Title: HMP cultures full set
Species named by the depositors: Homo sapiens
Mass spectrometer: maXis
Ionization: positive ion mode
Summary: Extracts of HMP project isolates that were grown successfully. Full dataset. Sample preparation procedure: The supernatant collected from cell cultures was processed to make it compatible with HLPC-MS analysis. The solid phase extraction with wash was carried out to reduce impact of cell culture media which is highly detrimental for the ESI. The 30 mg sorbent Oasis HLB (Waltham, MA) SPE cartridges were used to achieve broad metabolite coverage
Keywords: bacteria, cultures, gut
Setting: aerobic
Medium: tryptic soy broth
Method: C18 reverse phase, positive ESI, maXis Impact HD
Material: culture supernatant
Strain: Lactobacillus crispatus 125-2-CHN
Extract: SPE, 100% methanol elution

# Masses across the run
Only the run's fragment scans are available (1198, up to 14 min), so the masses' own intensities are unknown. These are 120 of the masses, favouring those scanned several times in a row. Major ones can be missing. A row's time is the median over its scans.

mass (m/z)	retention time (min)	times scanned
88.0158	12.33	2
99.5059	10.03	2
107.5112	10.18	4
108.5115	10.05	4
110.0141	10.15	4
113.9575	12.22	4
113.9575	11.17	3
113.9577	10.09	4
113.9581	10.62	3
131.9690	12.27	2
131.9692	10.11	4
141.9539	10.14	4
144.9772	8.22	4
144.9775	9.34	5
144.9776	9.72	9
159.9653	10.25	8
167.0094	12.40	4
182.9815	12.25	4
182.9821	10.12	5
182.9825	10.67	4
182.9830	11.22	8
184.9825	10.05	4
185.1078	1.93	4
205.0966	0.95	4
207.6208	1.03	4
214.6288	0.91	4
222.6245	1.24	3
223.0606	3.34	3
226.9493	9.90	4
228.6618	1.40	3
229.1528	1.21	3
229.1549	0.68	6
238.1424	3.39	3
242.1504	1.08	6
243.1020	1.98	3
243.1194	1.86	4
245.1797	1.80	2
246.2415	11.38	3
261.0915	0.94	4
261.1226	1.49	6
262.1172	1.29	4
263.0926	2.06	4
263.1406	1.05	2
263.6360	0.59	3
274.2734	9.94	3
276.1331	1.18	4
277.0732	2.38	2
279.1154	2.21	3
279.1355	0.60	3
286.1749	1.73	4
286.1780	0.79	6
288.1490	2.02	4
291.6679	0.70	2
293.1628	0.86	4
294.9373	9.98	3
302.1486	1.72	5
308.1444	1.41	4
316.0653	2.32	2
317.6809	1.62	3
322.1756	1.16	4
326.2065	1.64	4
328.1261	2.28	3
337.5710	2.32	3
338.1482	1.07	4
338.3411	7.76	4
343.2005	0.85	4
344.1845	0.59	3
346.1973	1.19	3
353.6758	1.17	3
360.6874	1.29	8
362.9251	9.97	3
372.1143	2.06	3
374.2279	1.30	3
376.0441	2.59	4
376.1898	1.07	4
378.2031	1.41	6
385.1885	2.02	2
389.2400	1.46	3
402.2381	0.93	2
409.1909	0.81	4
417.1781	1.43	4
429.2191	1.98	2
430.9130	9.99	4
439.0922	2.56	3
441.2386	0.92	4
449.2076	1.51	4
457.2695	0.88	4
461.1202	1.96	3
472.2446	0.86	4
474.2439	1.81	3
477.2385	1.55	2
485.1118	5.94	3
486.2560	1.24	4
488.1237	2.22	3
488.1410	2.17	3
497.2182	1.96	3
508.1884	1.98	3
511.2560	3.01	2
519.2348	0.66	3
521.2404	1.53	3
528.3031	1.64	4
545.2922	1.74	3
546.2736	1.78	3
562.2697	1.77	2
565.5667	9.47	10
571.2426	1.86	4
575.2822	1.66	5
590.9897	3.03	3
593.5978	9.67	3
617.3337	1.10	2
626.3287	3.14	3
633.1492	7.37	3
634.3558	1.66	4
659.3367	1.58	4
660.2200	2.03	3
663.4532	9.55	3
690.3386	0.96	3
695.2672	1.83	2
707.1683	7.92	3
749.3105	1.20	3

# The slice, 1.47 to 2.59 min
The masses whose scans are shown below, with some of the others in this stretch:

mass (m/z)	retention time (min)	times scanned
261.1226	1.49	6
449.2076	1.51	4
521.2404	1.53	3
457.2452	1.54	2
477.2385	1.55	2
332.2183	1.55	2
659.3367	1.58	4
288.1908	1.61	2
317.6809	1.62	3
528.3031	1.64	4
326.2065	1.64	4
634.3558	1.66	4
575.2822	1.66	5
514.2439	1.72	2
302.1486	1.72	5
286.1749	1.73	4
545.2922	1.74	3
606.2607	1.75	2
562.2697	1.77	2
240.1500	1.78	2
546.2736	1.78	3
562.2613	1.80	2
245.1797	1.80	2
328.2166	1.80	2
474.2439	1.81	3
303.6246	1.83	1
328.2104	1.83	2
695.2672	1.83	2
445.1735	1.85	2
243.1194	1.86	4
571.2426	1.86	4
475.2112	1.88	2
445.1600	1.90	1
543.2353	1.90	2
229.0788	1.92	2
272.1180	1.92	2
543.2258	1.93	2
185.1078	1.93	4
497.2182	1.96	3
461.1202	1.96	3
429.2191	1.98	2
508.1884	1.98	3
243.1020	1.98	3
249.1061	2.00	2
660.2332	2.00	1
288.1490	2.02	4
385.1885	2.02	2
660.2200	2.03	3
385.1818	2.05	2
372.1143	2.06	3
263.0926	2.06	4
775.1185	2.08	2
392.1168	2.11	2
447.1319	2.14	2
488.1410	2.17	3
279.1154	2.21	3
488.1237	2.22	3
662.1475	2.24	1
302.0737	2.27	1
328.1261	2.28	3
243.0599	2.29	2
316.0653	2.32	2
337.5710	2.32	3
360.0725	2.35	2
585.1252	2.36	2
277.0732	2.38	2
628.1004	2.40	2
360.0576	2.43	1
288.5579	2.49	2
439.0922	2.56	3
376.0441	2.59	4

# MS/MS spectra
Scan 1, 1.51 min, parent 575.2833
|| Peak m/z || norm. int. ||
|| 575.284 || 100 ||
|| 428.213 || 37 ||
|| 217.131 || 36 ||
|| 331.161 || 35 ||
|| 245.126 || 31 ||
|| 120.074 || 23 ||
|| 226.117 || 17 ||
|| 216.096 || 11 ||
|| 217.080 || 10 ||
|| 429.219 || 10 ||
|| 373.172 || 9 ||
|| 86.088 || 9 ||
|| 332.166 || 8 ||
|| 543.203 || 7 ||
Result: Likely NC(=O)CCC(NC(=O)C1CCCN1C(=O)C1CCCN1C(=O)C(N)Cc1ccccc1)C(=O)NC(CO)C(=O)O or a close isomer (C27H38N6O8, [M+H]+). Likely class: Polypeptides.
Peak formulas, by exact mass:
216.096: C8H14N3O4+
331.161: C13H23N4O6+
428.213: C18H30N5O7+ (C9H9NO lost)
575.284: C27H39N6O8+ precursor

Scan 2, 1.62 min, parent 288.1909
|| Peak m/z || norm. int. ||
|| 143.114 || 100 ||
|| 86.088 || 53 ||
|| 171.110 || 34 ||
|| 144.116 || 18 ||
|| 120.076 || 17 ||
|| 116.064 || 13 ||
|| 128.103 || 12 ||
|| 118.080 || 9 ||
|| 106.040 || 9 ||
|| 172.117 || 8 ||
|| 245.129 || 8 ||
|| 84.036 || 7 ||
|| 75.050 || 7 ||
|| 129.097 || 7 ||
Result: C13H26N3O4+; most likely C13H25N3O4 as [M+H]+. No structure assigned. Some main peaks are unassigned, so the spectrum may be mixed.

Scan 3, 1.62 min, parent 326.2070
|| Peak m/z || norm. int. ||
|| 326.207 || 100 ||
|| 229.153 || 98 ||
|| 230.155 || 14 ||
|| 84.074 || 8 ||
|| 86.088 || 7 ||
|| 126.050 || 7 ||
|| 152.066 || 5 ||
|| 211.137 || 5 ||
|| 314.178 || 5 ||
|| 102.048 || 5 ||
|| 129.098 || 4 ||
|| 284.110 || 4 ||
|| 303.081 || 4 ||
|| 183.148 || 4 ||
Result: C16H28N3O4+; most likely C16H27N3O4 as [M+H]+. No structure assigned. A better scan would help confirm this.
Possible structures for C16H27N3O4 [M+H]+ (probability):
Pro-Pro-Ile, CCC(C)C(NC(=O)C1CCCN1C(=O)C1CCCN1)C(=O)O: 0.07
CC(C)C(NC(=O)C1CCN(C(=O)C2CCCN2)CC1)C(=O)O: 0.05
Pro-Pro-Leu, CC(C)CC(NC(=O)C1CCCN1C(=O)C1CCCN1)C(=O)O: 0.03
something else: 0.85
Peak formulas, by exact mass:
152.066: C3H10N3O4+ (C13H18 lost)
229.153: C11H21N2O3+ (C5H7NO lost)
326.207: C16H28N3O4+ precursor

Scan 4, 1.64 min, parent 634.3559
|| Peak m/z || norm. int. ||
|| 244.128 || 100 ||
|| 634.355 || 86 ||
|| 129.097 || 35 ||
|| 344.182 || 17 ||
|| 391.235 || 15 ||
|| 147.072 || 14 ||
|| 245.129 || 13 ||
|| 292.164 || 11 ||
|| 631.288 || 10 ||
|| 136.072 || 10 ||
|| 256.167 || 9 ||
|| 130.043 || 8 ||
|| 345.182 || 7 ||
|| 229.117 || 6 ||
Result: Tentative composition C30H48N7O8+.
Possible structures for C30H47N7O8 [M+H]+ (probability):
CC(C)C(NC(=O)C(CCCCN)NC(=O)C(N)Cc1ccc(O)cc1)C(=O)N1CCCC1C(=O)NC(CCC(N)=O)C(=O)O (in silico): 0.20
something else: 0.80
Peak formulas, by exact mass:
136.072: C3H10N3O3+
244.128: C10H18N3O4+
292.164: C15H22N3O3+
634.355: C30H48N7O8+ precursor

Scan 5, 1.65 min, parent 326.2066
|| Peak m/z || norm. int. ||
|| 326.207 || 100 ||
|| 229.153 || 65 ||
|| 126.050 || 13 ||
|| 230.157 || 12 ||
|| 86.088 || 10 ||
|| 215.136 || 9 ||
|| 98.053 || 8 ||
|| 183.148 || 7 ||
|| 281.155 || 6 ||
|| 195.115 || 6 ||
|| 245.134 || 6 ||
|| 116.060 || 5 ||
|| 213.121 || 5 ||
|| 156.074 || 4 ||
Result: C16H28N3O4+; most likely C16H27N3O4 as [M+H]+. No structure assigned.
Possible structures for C16H27N3O4 [M+H]+ (probability):
Pro-Pro-Ile, CCC(C)C(NC(=O)C1CCCN1C(=O)C1CCCN1)C(=O)O: 0.10
CC(C)C(NC(=O)C1CCN(C(=O)C2CCCN2)CC1)C(=O)O: 0.07
Pro-Pro-Leu, CC(C)CC(NC(=O)C1CCCN1C(=O)C1CCCN1)C(=O)O: 0.04
something else: 0.79
Peak formulas, by exact mass:
183.148: C10H19N2O+ (C6H9NO3 lost)
195.115: C15H15+
229.153: C11H21N2O3+ (C5H7NO lost)
326.207: C16H28N3O4+ precursor

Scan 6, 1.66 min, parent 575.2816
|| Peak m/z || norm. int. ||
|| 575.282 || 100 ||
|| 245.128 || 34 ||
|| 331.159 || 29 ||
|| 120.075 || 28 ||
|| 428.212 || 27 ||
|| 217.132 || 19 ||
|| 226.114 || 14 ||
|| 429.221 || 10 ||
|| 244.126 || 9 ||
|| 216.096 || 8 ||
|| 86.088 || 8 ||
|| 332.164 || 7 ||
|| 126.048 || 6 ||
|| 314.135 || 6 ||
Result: Likely NC(=O)CCC(NC(=O)C1CCCN1C(=O)C1CCCN1C(=O)C(N)Cc1ccccc1)C(=O)NC(CO)C(=O)O or a close isomer (C27H38N6O8, [M+H]+). Likely class: Polypeptides.
Peak formulas, by exact mass:
216.096: C8H14N3O4+
217.132: C13H17N2O+
226.114: C5H16N5O5+
244.126: C8H16N6O3+•
245.128: C14H17N2O2+
314.135: C13H20N3O6+
331.159: C13H23N4O6+
428.212: C18H30N5O7+ (C9H9NO lost)
575.282: C27H39N6O8+ precursor

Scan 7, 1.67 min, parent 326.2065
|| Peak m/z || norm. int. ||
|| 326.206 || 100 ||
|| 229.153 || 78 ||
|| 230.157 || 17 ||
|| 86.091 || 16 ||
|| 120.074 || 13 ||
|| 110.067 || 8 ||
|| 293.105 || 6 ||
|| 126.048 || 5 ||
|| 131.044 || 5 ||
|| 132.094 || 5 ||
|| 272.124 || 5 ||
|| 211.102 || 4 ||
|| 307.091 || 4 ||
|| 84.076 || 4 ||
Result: C16H28N3O4+; most likely C16H27N3O4 as [M+H]+. No structure assigned. A better scan would help confirm this.
Possible structures for C16H27N3O4 [M+H]+ (probability):
Pro-Pro-Ile, CCC(C)C(NC(=O)C1CCCN1C(=O)C1CCCN1)C(=O)O: 0.07
CC(C)C(NC(=O)C1CCN(C(=O)C2CCCN2)CC1)C(=O)O: 0.05
Pro-Pro-Leu, CC(C)CC(NC(=O)C1CCCN1C(=O)C1CCCN1)C(=O)O: 0.03
something else: 0.85
Peak formulas, by exact mass:
131.044: C4H7N2O3+ (C12H21NO lost)
229.153: C11H21N2O3+ (C5H7NO lost)
326.206: C16H28N3O4+ precursor

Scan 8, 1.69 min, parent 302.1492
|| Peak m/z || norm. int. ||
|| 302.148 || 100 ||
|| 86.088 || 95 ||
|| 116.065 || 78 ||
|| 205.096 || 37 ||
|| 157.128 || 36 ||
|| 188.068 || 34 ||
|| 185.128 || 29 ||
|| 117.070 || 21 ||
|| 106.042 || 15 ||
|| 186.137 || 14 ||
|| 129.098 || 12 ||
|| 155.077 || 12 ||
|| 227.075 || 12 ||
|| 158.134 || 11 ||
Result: Ion formula C16H20N3O3+; adduct and structure open. A better scan would help confirm this. Some main peaks are unassigned, so the spectrum may be mixed.

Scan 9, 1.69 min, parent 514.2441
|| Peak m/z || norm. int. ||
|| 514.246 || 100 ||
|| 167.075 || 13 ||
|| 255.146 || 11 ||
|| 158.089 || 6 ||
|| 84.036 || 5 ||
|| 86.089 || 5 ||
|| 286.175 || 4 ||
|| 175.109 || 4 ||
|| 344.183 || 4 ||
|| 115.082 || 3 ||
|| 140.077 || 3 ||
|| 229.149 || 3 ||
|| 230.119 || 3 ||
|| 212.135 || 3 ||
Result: C21H36N7O6S+; most likely C21H35N7O6S as [M+H]+. No structure assigned. A better scan would help confirm this.
Peak formulas, by exact mass:
175.109: C10H13N3+•
212.135: C5H18N5O4+
514.246: C21H36N7O6S+ precursor

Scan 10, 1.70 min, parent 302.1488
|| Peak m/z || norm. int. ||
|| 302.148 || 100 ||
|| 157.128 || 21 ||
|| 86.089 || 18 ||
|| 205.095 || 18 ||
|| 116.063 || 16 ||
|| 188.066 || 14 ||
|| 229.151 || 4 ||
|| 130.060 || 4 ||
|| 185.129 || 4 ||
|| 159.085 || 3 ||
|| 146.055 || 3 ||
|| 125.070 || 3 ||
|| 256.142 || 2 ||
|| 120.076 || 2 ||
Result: Ion formula C16H20N3O3+; adduct and structure open.

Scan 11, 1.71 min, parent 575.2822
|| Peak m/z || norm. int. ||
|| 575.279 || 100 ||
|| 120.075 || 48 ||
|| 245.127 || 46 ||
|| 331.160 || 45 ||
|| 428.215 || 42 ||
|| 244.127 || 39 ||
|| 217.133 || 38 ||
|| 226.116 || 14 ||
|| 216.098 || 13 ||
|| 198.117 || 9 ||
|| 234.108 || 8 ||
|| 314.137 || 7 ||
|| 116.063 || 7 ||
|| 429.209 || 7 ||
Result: Likely NC(=O)CCC(NC(=O)C1CCCN1C(=O)C1CCCN1C(=O)C(N)Cc1ccccc1)C(=O)NC(CO)C(=O)O or a close isomer (C27H38N6O8, [M+H]+).
Peak formulas, by exact mass:
217.133: C13H17N2O+
234.108: C8H16N3O5+
245.127: C14H17N2O2+
331.160: C13H23N4O6+
575.279: C27H39N6O8+ precursor

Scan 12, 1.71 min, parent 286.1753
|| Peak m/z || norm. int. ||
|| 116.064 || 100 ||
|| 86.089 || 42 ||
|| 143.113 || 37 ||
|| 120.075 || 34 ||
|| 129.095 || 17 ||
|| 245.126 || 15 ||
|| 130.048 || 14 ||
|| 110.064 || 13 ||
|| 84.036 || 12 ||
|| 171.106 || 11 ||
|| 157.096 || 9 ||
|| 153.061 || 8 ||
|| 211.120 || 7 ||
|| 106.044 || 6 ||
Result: Ion formula C13H24N3O4+; adduct and structure open. A better scan would help confirm this. Some main peaks are unassigned, so the spectrum may be mixed.

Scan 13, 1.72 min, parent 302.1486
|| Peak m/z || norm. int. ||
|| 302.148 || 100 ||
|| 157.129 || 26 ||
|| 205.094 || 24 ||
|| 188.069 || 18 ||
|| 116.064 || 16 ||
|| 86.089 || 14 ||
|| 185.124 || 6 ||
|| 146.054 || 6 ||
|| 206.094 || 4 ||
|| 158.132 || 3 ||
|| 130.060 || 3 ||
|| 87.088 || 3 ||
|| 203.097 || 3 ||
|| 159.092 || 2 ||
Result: Ion formula C16H20N3O3+; adduct and structure open. A better scan would help confirm this.

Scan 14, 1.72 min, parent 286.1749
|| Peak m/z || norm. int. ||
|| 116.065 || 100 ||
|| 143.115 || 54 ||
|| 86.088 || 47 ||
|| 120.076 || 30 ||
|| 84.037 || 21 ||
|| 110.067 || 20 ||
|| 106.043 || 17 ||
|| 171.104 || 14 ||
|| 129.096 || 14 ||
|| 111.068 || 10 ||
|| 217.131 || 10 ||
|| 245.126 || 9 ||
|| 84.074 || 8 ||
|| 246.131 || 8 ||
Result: Ion formula C13H24N3O4+; adduct and structure open. A better scan would help confirm this. Some main peaks are unassigned, so the spectrum may be mixed.

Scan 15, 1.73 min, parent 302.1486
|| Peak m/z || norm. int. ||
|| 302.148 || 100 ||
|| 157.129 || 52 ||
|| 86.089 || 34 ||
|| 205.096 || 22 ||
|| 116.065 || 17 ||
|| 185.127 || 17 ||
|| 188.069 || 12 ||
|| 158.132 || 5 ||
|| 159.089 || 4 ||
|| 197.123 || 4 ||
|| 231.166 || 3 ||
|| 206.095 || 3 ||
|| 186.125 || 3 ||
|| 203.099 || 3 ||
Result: Ion formula C16H20N3O3+; adduct and structure open.

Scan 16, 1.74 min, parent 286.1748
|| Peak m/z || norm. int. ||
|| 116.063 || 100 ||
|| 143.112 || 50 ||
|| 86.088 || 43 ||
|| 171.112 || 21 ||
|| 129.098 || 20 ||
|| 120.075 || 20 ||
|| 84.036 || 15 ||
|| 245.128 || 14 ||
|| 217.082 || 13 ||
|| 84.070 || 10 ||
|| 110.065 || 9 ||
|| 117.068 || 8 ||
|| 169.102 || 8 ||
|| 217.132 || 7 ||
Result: Tentative composition C13H24N3O4+. A better scan would help confirm this. Some main peaks are unassigned, so the spectrum may be mixed.

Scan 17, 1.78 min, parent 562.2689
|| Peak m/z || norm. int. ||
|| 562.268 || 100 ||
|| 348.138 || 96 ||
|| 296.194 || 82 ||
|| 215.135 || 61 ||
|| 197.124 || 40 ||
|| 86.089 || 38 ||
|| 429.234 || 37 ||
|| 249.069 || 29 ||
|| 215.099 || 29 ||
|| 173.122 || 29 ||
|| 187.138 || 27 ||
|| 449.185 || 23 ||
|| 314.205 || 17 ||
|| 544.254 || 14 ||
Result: C23H40N5O11+; most likely C23H39N5O11 as [M+H]+. No structure assigned. A better scan would help confirm this.
Peak formulas, by exact mass:
197.124: C5H17N4O4+
215.099: C4H15N4O6+
314.205: C15H28N3O4+
348.138: C13H22N3O8+
449.185: C17H29N4O10+ (C6H11NO lost)
562.268: C23H40N5O11+ precursor

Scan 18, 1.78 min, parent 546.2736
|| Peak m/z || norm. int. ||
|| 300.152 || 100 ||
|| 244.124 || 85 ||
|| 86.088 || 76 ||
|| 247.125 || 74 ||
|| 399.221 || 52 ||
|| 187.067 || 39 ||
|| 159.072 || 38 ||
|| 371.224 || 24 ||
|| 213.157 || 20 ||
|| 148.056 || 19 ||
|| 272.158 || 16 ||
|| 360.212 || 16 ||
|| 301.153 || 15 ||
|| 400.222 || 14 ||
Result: C23H40N5O10+; most likely C23H39N5O10 as [M+H]+. No structure assigned. A better scan would help confirm this.
Peak formulas, by exact mass:
244.124: C5H18N5O6+
272.158: C12H22N3O4+
360.212: C16H30N3O6+ (C7H10N2O4 lost)
371.224: C16H35O9+ (C7H5N5O lost)

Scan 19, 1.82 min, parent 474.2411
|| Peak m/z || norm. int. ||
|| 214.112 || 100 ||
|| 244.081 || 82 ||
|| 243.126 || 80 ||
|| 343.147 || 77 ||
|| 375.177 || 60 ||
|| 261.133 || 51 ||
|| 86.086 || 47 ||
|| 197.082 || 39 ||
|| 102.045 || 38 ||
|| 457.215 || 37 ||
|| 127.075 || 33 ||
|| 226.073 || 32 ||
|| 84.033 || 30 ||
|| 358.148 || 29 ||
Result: Precursor loses NH3 to 457.215.

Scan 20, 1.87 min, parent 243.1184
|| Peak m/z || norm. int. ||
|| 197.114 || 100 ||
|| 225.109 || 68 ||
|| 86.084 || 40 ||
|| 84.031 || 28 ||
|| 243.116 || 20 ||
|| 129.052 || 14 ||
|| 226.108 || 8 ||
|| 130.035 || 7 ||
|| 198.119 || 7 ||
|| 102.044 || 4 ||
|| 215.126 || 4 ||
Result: Precursor loses H2O to 225.109.

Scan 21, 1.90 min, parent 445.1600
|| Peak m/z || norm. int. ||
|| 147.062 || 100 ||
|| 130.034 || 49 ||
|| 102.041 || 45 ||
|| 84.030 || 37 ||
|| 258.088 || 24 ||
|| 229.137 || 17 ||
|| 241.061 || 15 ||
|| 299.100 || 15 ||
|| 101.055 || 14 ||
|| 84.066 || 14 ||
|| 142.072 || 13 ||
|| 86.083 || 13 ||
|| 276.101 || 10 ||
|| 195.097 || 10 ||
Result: Precursor loses C6H10O4 to 299.100.

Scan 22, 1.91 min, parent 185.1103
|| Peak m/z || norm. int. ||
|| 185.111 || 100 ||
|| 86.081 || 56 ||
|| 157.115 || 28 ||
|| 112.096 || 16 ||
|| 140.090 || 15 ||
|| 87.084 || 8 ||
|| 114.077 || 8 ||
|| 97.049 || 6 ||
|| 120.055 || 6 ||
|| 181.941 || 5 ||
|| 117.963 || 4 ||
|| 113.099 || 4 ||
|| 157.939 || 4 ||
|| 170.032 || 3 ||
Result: Precursor loses CO to 157.115, CH3NO to 140.090.

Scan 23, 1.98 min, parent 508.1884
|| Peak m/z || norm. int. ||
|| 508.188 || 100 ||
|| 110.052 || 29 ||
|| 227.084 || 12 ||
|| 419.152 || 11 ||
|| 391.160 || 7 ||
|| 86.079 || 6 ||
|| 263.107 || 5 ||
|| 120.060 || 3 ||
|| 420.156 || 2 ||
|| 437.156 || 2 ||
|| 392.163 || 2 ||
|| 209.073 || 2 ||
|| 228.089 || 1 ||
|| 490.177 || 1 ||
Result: Candidate ion formulas, none certain: C24H28F2N3O7+, score 0.18.

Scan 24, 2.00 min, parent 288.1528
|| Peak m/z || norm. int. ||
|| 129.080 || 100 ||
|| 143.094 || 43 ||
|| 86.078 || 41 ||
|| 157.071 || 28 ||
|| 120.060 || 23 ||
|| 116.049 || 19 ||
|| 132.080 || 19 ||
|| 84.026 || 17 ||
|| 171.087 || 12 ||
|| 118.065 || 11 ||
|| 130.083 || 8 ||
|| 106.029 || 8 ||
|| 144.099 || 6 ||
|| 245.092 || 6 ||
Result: Low-mass fragments fit 132.080 C9H10N+, 118.065 C8H8N+, 116.049 C8H6N+.

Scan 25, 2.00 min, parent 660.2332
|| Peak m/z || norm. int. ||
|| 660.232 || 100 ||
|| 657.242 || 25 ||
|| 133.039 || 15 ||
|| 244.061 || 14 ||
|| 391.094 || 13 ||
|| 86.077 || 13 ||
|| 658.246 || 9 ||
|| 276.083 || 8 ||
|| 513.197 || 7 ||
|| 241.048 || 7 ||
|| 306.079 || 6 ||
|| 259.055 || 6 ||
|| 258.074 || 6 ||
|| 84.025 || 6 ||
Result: Unassigned.

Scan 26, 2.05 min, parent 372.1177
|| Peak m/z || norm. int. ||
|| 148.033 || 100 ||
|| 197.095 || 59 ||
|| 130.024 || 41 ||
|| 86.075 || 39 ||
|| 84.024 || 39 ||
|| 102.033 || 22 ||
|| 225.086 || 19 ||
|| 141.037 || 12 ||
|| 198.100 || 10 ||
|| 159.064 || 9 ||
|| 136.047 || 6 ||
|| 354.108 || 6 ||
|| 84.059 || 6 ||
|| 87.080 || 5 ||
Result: Candidate ion formulas, none certain: C16H20F2N3O3S+, score 0.32.

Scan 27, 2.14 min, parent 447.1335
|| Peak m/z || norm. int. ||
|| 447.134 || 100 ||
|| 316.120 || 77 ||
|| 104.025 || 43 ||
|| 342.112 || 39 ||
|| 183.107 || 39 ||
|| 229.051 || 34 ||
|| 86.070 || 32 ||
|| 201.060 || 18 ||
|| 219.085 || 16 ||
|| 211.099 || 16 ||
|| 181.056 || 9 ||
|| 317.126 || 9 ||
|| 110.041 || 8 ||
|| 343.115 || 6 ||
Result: Candidate ion formulas, none certain: C20H23N4O6S+, score 0.20.

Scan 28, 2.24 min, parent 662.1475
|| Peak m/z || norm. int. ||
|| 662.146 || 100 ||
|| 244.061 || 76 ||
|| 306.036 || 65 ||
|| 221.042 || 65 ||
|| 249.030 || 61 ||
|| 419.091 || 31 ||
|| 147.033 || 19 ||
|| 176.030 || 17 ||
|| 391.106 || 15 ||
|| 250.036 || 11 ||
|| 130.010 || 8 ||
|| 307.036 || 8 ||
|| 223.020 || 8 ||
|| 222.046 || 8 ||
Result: No annotation.

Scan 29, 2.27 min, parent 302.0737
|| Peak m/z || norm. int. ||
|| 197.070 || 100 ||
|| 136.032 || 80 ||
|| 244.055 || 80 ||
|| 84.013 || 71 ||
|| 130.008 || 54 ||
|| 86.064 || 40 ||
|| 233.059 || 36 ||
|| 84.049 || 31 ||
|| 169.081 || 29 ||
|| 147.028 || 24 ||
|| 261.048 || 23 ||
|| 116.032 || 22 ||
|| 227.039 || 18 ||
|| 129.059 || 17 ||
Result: No annotation.

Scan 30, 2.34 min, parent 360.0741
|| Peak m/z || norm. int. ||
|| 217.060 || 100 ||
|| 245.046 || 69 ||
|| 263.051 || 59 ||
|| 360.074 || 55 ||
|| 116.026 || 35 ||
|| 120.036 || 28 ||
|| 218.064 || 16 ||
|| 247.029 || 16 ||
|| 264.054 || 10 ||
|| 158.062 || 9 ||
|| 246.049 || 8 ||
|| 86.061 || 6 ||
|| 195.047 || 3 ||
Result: Low-mass fragments fit 86.061 C4H8NO+.

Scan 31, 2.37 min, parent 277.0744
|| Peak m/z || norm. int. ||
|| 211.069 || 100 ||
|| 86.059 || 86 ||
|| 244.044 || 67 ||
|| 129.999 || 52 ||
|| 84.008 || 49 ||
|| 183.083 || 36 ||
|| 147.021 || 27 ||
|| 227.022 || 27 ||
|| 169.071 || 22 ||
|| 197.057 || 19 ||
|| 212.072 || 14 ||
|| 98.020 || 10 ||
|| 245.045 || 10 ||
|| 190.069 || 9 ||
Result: Low-mass fragments fit 86.059 C4H8NO+, 84.008 C3H2NO2+.

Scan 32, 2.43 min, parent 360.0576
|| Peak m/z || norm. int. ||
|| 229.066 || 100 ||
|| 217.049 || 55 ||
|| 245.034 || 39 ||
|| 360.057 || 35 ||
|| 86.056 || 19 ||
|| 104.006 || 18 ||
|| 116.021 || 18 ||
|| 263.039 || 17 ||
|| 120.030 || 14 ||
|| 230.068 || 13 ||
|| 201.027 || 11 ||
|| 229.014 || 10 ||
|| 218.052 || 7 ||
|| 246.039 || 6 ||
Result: Unassigned.

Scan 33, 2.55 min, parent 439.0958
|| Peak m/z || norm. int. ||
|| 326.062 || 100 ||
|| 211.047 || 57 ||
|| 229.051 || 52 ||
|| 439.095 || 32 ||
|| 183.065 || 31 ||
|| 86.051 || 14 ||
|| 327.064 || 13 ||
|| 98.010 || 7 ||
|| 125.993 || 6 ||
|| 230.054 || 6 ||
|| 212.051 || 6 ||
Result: Candidate ion formulas, none certain: C18H19N2O11+, score 0.10.

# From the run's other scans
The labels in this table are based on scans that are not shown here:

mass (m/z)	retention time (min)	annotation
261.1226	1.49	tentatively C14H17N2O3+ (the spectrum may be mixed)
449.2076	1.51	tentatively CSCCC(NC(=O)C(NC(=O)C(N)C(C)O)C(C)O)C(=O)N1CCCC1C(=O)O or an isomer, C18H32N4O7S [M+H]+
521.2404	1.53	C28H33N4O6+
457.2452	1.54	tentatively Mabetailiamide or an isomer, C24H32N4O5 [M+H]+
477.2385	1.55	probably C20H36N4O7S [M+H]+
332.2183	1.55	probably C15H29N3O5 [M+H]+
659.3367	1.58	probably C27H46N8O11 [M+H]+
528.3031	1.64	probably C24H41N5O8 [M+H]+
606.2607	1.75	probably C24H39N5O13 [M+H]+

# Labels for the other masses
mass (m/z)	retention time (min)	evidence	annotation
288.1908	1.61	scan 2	probably C13H25N3O4 [M+H]+ (the spectrum may be mixed)
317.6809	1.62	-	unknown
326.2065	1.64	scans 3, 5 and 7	probably C16H27N3O4 [M+H]+
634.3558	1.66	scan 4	tentatively C30H48N7O8+
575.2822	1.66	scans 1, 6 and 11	likely NC(=O)CCC(NC(=O)C1CCCN1C(=O)C1CCCN1C(=O)C(N)Cc1ccccc1)C(=O)NC(CO)C(=O)O or an isomer, C27H38N6O8 [M+H]+
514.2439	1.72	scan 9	probably C21H35N7O6S [M+H]+
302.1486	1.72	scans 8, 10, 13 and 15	probably C16H20N3O3+ (the spectrum may be mixed)
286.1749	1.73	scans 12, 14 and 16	probably C13H24N3O4+ (the spectrum may be mixed)
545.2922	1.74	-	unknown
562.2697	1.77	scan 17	probably C23H39N5O11 [M+H]+
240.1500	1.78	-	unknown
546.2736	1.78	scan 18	probably C23H39N5O10 [M+H]+
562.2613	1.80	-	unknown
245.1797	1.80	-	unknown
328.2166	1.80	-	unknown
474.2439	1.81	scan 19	unknown
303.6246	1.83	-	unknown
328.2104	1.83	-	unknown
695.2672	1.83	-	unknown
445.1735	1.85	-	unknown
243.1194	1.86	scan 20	unknown
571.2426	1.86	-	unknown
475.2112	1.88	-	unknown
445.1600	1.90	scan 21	unknown
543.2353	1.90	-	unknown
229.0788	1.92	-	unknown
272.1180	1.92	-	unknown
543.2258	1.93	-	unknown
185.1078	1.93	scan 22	unknown
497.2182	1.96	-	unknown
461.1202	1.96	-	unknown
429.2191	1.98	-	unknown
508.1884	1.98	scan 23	unknown
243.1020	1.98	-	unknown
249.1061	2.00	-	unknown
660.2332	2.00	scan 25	unknown
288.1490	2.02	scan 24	unknown
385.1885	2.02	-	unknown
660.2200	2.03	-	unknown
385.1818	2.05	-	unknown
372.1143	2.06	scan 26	unknown
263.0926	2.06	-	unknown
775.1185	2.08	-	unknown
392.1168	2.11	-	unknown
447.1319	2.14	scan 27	unknown
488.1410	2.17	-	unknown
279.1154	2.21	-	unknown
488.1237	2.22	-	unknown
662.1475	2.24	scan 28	unknown
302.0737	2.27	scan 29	unknown
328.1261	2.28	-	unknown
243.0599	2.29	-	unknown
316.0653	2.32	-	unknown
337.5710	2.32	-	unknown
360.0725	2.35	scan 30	unknown
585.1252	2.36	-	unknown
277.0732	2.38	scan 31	unknown
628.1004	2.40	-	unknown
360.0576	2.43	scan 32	unknown
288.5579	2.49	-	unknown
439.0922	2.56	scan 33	unknown
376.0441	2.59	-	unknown